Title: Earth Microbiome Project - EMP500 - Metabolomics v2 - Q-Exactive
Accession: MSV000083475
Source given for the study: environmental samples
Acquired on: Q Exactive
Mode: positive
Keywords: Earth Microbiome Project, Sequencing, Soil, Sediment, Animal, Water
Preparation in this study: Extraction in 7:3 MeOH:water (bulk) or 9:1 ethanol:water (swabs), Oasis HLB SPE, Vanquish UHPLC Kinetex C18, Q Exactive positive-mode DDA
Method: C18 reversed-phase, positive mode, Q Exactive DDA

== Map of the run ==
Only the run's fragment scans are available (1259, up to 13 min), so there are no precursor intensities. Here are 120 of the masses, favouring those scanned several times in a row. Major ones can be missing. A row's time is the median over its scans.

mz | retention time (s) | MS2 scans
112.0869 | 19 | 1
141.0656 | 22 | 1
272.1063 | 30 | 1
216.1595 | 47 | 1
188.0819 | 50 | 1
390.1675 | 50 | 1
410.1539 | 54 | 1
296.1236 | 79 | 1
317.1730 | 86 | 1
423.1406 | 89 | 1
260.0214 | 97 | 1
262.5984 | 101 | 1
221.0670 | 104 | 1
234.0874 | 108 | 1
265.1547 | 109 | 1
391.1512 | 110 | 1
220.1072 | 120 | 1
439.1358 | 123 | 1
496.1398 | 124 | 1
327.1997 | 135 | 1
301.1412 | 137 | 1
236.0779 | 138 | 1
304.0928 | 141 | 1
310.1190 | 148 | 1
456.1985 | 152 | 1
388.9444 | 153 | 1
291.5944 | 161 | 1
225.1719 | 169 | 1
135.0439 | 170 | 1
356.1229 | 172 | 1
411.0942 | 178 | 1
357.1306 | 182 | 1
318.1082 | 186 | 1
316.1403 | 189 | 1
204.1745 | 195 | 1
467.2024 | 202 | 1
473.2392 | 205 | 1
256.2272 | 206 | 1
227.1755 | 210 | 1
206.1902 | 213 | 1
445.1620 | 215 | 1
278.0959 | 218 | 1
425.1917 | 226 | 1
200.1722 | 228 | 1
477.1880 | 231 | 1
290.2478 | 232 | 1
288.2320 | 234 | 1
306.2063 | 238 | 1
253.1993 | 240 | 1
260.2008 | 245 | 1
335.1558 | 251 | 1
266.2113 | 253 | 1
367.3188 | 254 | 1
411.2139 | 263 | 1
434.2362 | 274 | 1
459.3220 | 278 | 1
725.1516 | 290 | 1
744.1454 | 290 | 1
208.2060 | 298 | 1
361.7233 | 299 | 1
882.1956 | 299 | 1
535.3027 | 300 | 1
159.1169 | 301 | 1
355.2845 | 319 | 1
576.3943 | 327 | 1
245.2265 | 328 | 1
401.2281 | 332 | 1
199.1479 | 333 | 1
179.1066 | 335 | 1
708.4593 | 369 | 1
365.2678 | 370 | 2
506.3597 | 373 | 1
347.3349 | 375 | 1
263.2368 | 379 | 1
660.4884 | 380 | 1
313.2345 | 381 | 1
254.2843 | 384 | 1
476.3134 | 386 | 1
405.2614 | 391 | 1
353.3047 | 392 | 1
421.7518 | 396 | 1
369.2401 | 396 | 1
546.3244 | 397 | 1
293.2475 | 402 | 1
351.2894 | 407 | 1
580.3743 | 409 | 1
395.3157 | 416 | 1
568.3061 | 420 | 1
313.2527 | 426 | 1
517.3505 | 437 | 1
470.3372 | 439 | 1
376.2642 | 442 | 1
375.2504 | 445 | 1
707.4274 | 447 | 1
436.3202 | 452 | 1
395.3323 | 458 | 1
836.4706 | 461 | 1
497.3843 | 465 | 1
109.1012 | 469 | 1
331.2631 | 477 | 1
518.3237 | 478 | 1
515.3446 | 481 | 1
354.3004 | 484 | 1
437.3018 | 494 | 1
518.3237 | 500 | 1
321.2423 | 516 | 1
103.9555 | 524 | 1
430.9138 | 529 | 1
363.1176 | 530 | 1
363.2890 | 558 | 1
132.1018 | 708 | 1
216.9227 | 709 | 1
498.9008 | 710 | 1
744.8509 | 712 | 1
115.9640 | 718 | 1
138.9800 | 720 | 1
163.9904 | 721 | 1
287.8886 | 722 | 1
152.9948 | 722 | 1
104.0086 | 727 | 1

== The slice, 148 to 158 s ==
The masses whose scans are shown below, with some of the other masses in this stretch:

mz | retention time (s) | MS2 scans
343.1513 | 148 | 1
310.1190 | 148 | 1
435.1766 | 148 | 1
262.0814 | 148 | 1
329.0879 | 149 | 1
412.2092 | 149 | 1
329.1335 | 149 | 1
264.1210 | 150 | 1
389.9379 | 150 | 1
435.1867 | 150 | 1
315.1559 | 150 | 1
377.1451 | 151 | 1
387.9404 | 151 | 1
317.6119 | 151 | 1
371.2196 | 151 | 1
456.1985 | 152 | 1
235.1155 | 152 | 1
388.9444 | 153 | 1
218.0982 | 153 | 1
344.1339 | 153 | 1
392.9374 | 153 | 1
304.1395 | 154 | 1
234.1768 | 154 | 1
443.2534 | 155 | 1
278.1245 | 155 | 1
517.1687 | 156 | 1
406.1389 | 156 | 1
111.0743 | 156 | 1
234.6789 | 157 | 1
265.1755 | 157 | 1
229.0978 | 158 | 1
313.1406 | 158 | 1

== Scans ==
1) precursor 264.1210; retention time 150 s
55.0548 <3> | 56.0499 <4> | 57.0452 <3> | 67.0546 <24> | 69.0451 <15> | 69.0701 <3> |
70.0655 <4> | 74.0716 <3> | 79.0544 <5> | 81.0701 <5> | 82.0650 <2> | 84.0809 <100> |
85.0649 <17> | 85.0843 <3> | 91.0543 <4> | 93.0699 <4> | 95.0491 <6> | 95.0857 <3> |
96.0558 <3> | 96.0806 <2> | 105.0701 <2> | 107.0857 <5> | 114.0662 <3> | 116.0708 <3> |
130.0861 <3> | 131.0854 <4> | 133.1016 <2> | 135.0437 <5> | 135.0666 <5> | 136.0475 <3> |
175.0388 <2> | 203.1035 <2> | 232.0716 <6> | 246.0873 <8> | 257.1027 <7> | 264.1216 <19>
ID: Low-mass fragments fit 135.0666 C6H7N4+, 95.0491 C6H7O+, 85.0649 C5H9O+, 84.0809 C5H10N+, 81.0701 C6H9+, 79.0544 C6H7+, 69.0451 C3H5N2+, 67.0546 C5H7+. Possible markers: 84.0809 (lysine or pipecolate immonium). No formula scored well. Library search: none.

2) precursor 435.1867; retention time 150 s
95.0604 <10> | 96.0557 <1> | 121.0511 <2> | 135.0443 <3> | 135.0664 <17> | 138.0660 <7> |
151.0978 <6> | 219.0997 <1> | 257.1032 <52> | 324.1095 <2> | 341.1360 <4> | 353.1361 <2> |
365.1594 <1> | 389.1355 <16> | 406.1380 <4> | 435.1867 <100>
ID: Low-mass fragments fit 151.0978 C7H11N4+, 138.0660 C6H8N3O+, 135.0664 C6H7N4+, 95.0604 C5H7N2+. No formula scored well. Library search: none.

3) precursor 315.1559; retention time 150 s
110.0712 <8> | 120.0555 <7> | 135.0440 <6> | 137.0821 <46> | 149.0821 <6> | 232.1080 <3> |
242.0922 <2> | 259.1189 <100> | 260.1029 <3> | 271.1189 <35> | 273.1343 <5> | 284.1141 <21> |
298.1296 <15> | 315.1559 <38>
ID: C15H19N6O2+; most likely C15H18N6O2 as [M+H]+. No structure assigned. (p = 0.84).
Fragment ions:
110.0712 C5H8N3+
120.0555 C6H6N3+
135.0440 C8H7O2+
137.0821 C6H9N4+
149.0821 C7H9N4+
259.1189 C13H15N4O2+
271.1189 C14H15N4O2+
273.1343 C14H17N4O2+
284.1141 C14H14N5O2+
298.1296 C15H16N5O2+
315.1559 precursor

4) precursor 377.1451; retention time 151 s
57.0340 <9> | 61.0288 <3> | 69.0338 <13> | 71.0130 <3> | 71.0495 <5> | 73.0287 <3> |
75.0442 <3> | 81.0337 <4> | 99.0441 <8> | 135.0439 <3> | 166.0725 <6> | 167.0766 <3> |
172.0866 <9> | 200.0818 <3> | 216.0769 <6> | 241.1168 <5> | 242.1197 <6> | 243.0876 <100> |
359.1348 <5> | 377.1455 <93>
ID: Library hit: Riboflavin; C17H20N4O6; [M+H]+; OC(C(O)CO)C(O)Cn1c2nc(=O)nc(O)c-2nc2cc(C)c(C)cc21. No standard was run, so an isomer is possible.
Fragment ions:
57.0340 C3H5O+
61.0288 C2H5O2+
69.0338 C4H5O+
71.0130 C3H3O2+
71.0495 C4H7O+
73.0287 C3H5O2+
75.0442 C3H7O2+
81.0337 C5H5O+
99.0441 C5H7O2+
172.0866 C10H10N3+
200.0818 C11H10N3O+
216.0769 C11H10N3O2+
243.0876 C12H11N4O2+
359.1348 C17H19N4O5+
377.1455 precursor

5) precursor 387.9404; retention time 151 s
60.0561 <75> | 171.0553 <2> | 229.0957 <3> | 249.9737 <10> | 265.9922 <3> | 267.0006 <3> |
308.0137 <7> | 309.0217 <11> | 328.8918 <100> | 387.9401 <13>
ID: C11H12Br2N5O+; most likely C11H11Br2N5O as [M+H]+. No structure assigned. (p = 0.97).
Fragment ions:
308.0137 C11H11BrN5O+
309.0217 C11H12BrN5O+•
328.8918 C10H7Br2N2O+
387.9401 precursor
Chance of each structure for C11H11Br2N5O [M+H]+:
cylindradine A, NC1=NC2c3[nH]c(Br)c(Br)c3C(=O)N3CCCC23N1: 0.17
Dibromoisophakellin, N=C1NC2c3c([nH]c(Br)c3Br)C(=O)N3CCCC23N1: 0.13
Dibromophakellin - CASMI2016 Category 1 - Challenge 6, NC1=NC2n3c(cc(Br)c3Br)C(=O)N3CCCC23N1: 0.06
other: 0.64

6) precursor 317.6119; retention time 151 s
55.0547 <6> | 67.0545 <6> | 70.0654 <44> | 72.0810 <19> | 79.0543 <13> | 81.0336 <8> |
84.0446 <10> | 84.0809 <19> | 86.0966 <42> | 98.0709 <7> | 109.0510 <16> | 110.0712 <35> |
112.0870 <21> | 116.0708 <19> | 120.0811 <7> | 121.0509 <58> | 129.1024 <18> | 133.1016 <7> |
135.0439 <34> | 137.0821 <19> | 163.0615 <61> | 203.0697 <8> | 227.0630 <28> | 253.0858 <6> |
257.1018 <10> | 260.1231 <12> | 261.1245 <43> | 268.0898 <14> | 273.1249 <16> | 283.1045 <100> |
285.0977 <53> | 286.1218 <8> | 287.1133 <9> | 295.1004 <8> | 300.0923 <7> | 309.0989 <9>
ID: Low-mass fragments fit 116.0708 C5H10NO2+, 112.0870 C5H10N3+, 110.0712 C5H8N3+, 109.0510 C4H5N4+, 98.0709 C4H8N3+, 86.0966 C5H12N+, 84.0809 C5H10N+, 84.0446 C4H6NO+, 81.0336 C5H5O+, 79.0543 C6H7+, 72.0810 C4H10N+, 70.0654 C4H8N+, 67.0545 C5H7+. Possible markers: 110.0712 (histidine immonium), 86.0966 (leucine or isoleucine immonium), 84.0809 (lysine or pipecolate immonium). No formula scored well. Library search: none.

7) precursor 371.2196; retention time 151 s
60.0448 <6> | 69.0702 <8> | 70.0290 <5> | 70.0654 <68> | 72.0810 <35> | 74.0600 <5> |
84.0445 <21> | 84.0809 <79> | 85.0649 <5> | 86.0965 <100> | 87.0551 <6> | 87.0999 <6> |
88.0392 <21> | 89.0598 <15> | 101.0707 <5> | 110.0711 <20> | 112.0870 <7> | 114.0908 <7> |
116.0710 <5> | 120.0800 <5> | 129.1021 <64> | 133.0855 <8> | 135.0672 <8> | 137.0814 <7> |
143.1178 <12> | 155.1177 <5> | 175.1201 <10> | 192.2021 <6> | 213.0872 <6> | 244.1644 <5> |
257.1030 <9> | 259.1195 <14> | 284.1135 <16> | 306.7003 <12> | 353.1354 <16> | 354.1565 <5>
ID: Low-mass fragments fit 143.1178 C7H15N2O+, 133.0855 C6H13O3+, 129.1021 C6H13N2O+, 116.0710 C5H10NO2+, 112.0870 C5H10N3+, 110.0711 C5H8N3+, 101.0707 C4H9N2O+, 89.0598 C4H9O2+, 88.0392 C3H6NO2+, 87.0551 C3H7N2O+, 86.0965 C5H12N+, 84.0809 C5H10N+, 84.0445 C4H6NO+, 72.0810 C4H10N+, 70.0654 C4H8N+, 70.0290 C3H4NO+, 69.0702 C5H9+, 60.0448 C2H6NO+. Possible markers: 110.0711 (histidine immonium), 86.0965 (leucine or isoleucine immonium), 84.0809 (lysine or pipecolate immonium). No formula scored well. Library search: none.

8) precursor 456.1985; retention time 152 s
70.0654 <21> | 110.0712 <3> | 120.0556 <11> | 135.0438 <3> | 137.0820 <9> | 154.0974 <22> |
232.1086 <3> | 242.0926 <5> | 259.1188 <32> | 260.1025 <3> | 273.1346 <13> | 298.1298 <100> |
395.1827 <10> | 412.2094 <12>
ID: Mass differences fit CO2 to 412.2094. Low-mass fragments fit 154.0974 C7H12N3O+, 137.0820 C6H9N4+, 120.0556 C6H6N3+, 70.0654 C4H8N+. Possible markers: 70.0654 (proline immonium). No formula scored well. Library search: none.

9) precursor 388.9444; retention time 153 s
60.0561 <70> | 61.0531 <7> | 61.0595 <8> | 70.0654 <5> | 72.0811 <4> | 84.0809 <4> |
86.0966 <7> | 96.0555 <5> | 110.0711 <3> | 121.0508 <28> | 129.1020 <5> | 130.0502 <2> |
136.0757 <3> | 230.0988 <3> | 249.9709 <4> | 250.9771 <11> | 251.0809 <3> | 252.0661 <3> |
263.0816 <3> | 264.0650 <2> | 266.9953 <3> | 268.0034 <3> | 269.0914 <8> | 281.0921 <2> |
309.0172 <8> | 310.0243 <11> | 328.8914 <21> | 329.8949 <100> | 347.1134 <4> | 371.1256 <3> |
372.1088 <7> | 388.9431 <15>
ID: Composition C11H12Br2N5O+; not identified further. The selected precursor is its M+1 isotope peak.

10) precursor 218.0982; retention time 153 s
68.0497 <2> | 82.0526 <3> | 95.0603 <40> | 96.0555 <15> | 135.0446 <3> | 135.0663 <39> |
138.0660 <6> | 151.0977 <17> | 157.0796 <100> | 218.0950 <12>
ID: No formula scored well. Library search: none.

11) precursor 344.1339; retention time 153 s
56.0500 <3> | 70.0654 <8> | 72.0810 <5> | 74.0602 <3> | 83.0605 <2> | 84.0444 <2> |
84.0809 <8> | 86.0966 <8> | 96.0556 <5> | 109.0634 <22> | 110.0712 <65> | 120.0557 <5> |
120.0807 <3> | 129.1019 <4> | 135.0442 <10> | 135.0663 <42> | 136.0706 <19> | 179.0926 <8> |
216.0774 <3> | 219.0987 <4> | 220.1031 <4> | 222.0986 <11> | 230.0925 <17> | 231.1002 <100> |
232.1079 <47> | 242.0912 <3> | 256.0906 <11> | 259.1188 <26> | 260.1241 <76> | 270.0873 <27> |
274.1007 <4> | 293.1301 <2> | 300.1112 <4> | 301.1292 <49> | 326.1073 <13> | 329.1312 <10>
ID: Low-mass fragments fit 135.0663 C6H7N4+, 120.0557 C6H6N3+, 110.0712 C5H8N3+, 86.0966 C5H12N+, 84.0809 C5H10N+, 70.0654 C4H8N+. Possible markers: 110.0712 (histidine immonium). No formula scored well. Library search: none.

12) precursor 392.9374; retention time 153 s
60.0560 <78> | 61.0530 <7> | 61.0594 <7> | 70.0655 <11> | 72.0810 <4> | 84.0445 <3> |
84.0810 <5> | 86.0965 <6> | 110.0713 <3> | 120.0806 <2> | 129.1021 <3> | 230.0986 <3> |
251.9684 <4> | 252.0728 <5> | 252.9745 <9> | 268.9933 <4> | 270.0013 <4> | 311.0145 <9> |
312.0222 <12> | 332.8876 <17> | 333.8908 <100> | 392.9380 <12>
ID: Low-mass fragments fit 86.0965 C5H12N+, 84.0810 C5H10N+, 70.0655 C4H8N+. No formula scored well. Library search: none.

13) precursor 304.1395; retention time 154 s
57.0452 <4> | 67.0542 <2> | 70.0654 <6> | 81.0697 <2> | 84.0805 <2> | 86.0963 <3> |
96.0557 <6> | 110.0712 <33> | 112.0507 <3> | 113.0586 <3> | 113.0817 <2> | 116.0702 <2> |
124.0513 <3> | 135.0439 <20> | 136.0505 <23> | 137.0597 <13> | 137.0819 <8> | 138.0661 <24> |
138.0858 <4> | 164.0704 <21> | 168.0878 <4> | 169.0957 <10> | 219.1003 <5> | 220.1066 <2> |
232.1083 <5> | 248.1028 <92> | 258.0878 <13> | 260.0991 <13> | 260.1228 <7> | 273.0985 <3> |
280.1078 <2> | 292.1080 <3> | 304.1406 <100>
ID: C14H18N5O3+; most likely C14H17N5O3 as [M+H]+. No structure assigned. (p = 0.70).
Fragment ions:
57.0452 C2H5N2+
70.0654 C4H8N+
96.0557 C4H6N3+
110.0712 C5H8N3+
135.0439 C8H7O2+
136.0505 C6H6N3O+
137.0597 C8H9O2+
137.0819 C6H9N4+
138.0661 C6H8N3O+
164.0704 C9H10NO2+
168.0878 C6H10N5O+
169.0957 C6H11N5O+•
232.1083 C12H14N3O2+
248.1028 C12H14N3O3+
258.0878 C13H12N3O3+
304.1406 precursor

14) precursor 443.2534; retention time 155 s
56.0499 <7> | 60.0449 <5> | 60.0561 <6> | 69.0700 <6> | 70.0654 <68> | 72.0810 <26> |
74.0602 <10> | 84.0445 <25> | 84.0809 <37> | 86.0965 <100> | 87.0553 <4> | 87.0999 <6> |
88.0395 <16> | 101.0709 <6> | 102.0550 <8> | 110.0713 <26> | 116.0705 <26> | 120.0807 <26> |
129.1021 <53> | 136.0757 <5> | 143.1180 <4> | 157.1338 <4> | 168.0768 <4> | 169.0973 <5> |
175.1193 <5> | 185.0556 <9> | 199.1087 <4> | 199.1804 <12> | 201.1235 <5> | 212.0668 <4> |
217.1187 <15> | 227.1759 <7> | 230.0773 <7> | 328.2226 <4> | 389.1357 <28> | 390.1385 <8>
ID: Low-mass fragments fit 169.0973 C8H13N2O2+, 129.1021 C6H13N2O+, 120.0807 C8H10N+, 116.0705 C5H10NO2+, 110.0713 C5H8N3+, 102.0550 C4H8NO2+, 101.0709 C4H9N2O+, 88.0395 C3H6NO2+, 86.0965 C5H12N+, 84.0809 C5H10N+, 84.0445 C4H6NO+, 74.0602 C3H8NO+, 72.0810 C4H10N+, 70.0654 C4H8N+, 69.0700 C5H9+, 56.0499 C3H6N+. Possible markers: 120.0807 (phenylalanine immonium), 110.0713 (histidine immonium), 86.0965 (leucine or isoleucine immonium). Formula candidates: C25H35N2O5+, score 0.22. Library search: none.

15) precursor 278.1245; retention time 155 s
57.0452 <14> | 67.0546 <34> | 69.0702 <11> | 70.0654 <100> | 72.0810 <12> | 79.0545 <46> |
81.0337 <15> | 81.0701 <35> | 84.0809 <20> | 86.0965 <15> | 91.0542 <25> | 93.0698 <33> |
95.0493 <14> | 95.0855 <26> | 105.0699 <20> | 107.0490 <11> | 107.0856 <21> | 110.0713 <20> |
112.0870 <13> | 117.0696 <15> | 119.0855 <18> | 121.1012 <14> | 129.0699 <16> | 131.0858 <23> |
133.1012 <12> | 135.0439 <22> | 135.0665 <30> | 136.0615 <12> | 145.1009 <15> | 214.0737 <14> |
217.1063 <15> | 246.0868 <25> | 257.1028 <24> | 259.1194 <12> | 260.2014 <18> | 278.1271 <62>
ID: Formula candidates: C12H16N5O3+, score 0.73. Top candidate: [M+H]+ of C12H15N5O3. If C12H16N5O3+: assigned product ions: 136.0615 C5H6N5+, 135.0665 C6H7N4+, 135.0439 C8H7O2+, 121.1012 C9H13+, 119.0855 C9H11+, 117.0696 C9H9+, 112.0870 C5H10N3+, 110.0713 C5H8N3+, 107.0856 C8H11+, 107.0490 C7H7O+, 105.0699 C8H9+, 95.0855 C7H11+, 95.0493 C6H7O+, 93.0698 C7H9+, 91.0542 C7H7+, 86.0965 C5H12N+, 84.0809 C5H10N+, 81.0701 C6H9+, 81.0337 C5H5O+, 79.0545 C6H7+, 72.0810 C4H10N+, 70.0654 C4H8N+, 69.0702 C5H9+, 67.0546 C5H7+, 57.0452 C2H5N2+. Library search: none.

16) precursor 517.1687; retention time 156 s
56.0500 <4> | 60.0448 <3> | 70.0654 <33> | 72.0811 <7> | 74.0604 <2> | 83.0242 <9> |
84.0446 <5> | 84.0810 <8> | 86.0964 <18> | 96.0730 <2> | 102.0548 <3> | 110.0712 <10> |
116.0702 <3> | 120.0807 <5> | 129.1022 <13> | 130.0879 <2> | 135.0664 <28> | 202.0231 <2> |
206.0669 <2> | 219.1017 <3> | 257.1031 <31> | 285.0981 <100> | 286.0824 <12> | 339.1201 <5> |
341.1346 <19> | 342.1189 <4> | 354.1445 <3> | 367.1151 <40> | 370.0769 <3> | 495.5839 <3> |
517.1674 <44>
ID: Low-mass fragments fit 135.0664 C6H7N4+, 129.1022 C6H13N2O+, 110.0712 C5H8N3+, 86.0964 C5H12N+, 84.0810 C5H10N+, 83.0242 C3H3N2O+, 72.0811 C4H10N+, 70.0654 C4H8N+. Possible markers: 86.0964 (leucine or isoleucine immonium), 70.0654 (proline immonium). No formula scored well. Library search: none.

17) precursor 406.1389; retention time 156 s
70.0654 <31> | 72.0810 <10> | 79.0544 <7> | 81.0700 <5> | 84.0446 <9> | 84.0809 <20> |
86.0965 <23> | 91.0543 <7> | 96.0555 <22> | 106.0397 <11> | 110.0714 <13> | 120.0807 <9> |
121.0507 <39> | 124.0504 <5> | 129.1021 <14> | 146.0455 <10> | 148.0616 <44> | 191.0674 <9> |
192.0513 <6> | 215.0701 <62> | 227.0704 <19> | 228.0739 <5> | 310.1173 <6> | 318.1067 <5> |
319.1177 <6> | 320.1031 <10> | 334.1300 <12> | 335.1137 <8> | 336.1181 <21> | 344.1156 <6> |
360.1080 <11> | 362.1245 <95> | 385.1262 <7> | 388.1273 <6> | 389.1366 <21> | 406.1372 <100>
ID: Formula candidates: C15H17FN9O4+, score 0.72; C17H21ClN7O3+, score 0.15; C14H24N5O7S+, score 0.09. Top candidate: [M+H]+ of C15H16FN9O4. If C15H17FN9O4+: assigned product ions: 388.1273 C15H15FN9O3+, 310.1173 C10H13FN9O2+, 192.0513 C7H6N5O2+, 191.0674 C7H7N6O+, 148.0616 C6H6N5+, 129.1021 C6H13N2O+, 124.0504 C5H6N3O+, 121.0507 C5H5N4+, 120.0807 C8H10N+, 106.0397 C5H4N3+, 96.0555 C4H6N3+, 91.0543 C7H7+, 86.0965 C5H12N+, 84.0809 C5H10N+, 84.0446 C4H6NO+, 81.0700 C6H9+, 72.0810 C4H10N+, 70.0654 C4H8N+. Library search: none.

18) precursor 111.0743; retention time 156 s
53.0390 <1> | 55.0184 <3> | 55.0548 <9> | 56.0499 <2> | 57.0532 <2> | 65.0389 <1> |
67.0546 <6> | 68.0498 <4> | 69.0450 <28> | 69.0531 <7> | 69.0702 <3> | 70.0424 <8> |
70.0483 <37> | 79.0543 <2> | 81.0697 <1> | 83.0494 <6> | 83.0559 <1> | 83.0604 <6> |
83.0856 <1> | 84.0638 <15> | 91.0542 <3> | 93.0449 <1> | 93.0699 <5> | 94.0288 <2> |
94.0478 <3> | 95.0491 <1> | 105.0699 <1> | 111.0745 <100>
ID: Tentative composition C5H8N3+. The selected precursor is its M+1 isotope peak.

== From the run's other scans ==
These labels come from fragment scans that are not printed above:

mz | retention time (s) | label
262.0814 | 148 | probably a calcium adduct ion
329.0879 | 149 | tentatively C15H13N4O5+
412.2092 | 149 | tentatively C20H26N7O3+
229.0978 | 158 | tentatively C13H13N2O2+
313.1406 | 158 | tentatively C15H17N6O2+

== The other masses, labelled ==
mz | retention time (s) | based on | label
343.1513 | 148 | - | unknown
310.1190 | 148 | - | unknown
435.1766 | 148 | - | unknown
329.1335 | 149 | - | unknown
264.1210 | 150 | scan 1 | unknown
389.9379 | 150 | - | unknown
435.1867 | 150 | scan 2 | unknown
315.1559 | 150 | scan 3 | probably C15H18N6O2 [M+H]+
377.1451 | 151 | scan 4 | putatively Riboflavin, C17H20N4O6 [M+H]+
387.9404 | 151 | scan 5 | probably C11H11Br2N5O [M+H]+
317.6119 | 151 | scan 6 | unknown
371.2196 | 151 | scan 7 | unknown
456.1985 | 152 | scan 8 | unknown
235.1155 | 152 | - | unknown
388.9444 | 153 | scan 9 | perhaps an isotope peak of C11H12Br2N5O+
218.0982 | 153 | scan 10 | unknown
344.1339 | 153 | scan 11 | unknown
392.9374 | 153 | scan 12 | unknown
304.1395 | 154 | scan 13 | probably C14H17N5O3 [M+H]+
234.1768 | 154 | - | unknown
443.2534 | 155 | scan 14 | unknown
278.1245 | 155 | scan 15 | unknown
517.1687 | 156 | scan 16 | unknown
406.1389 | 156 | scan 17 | unknown
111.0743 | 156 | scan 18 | perhaps an isotope peak of C5H8N3+
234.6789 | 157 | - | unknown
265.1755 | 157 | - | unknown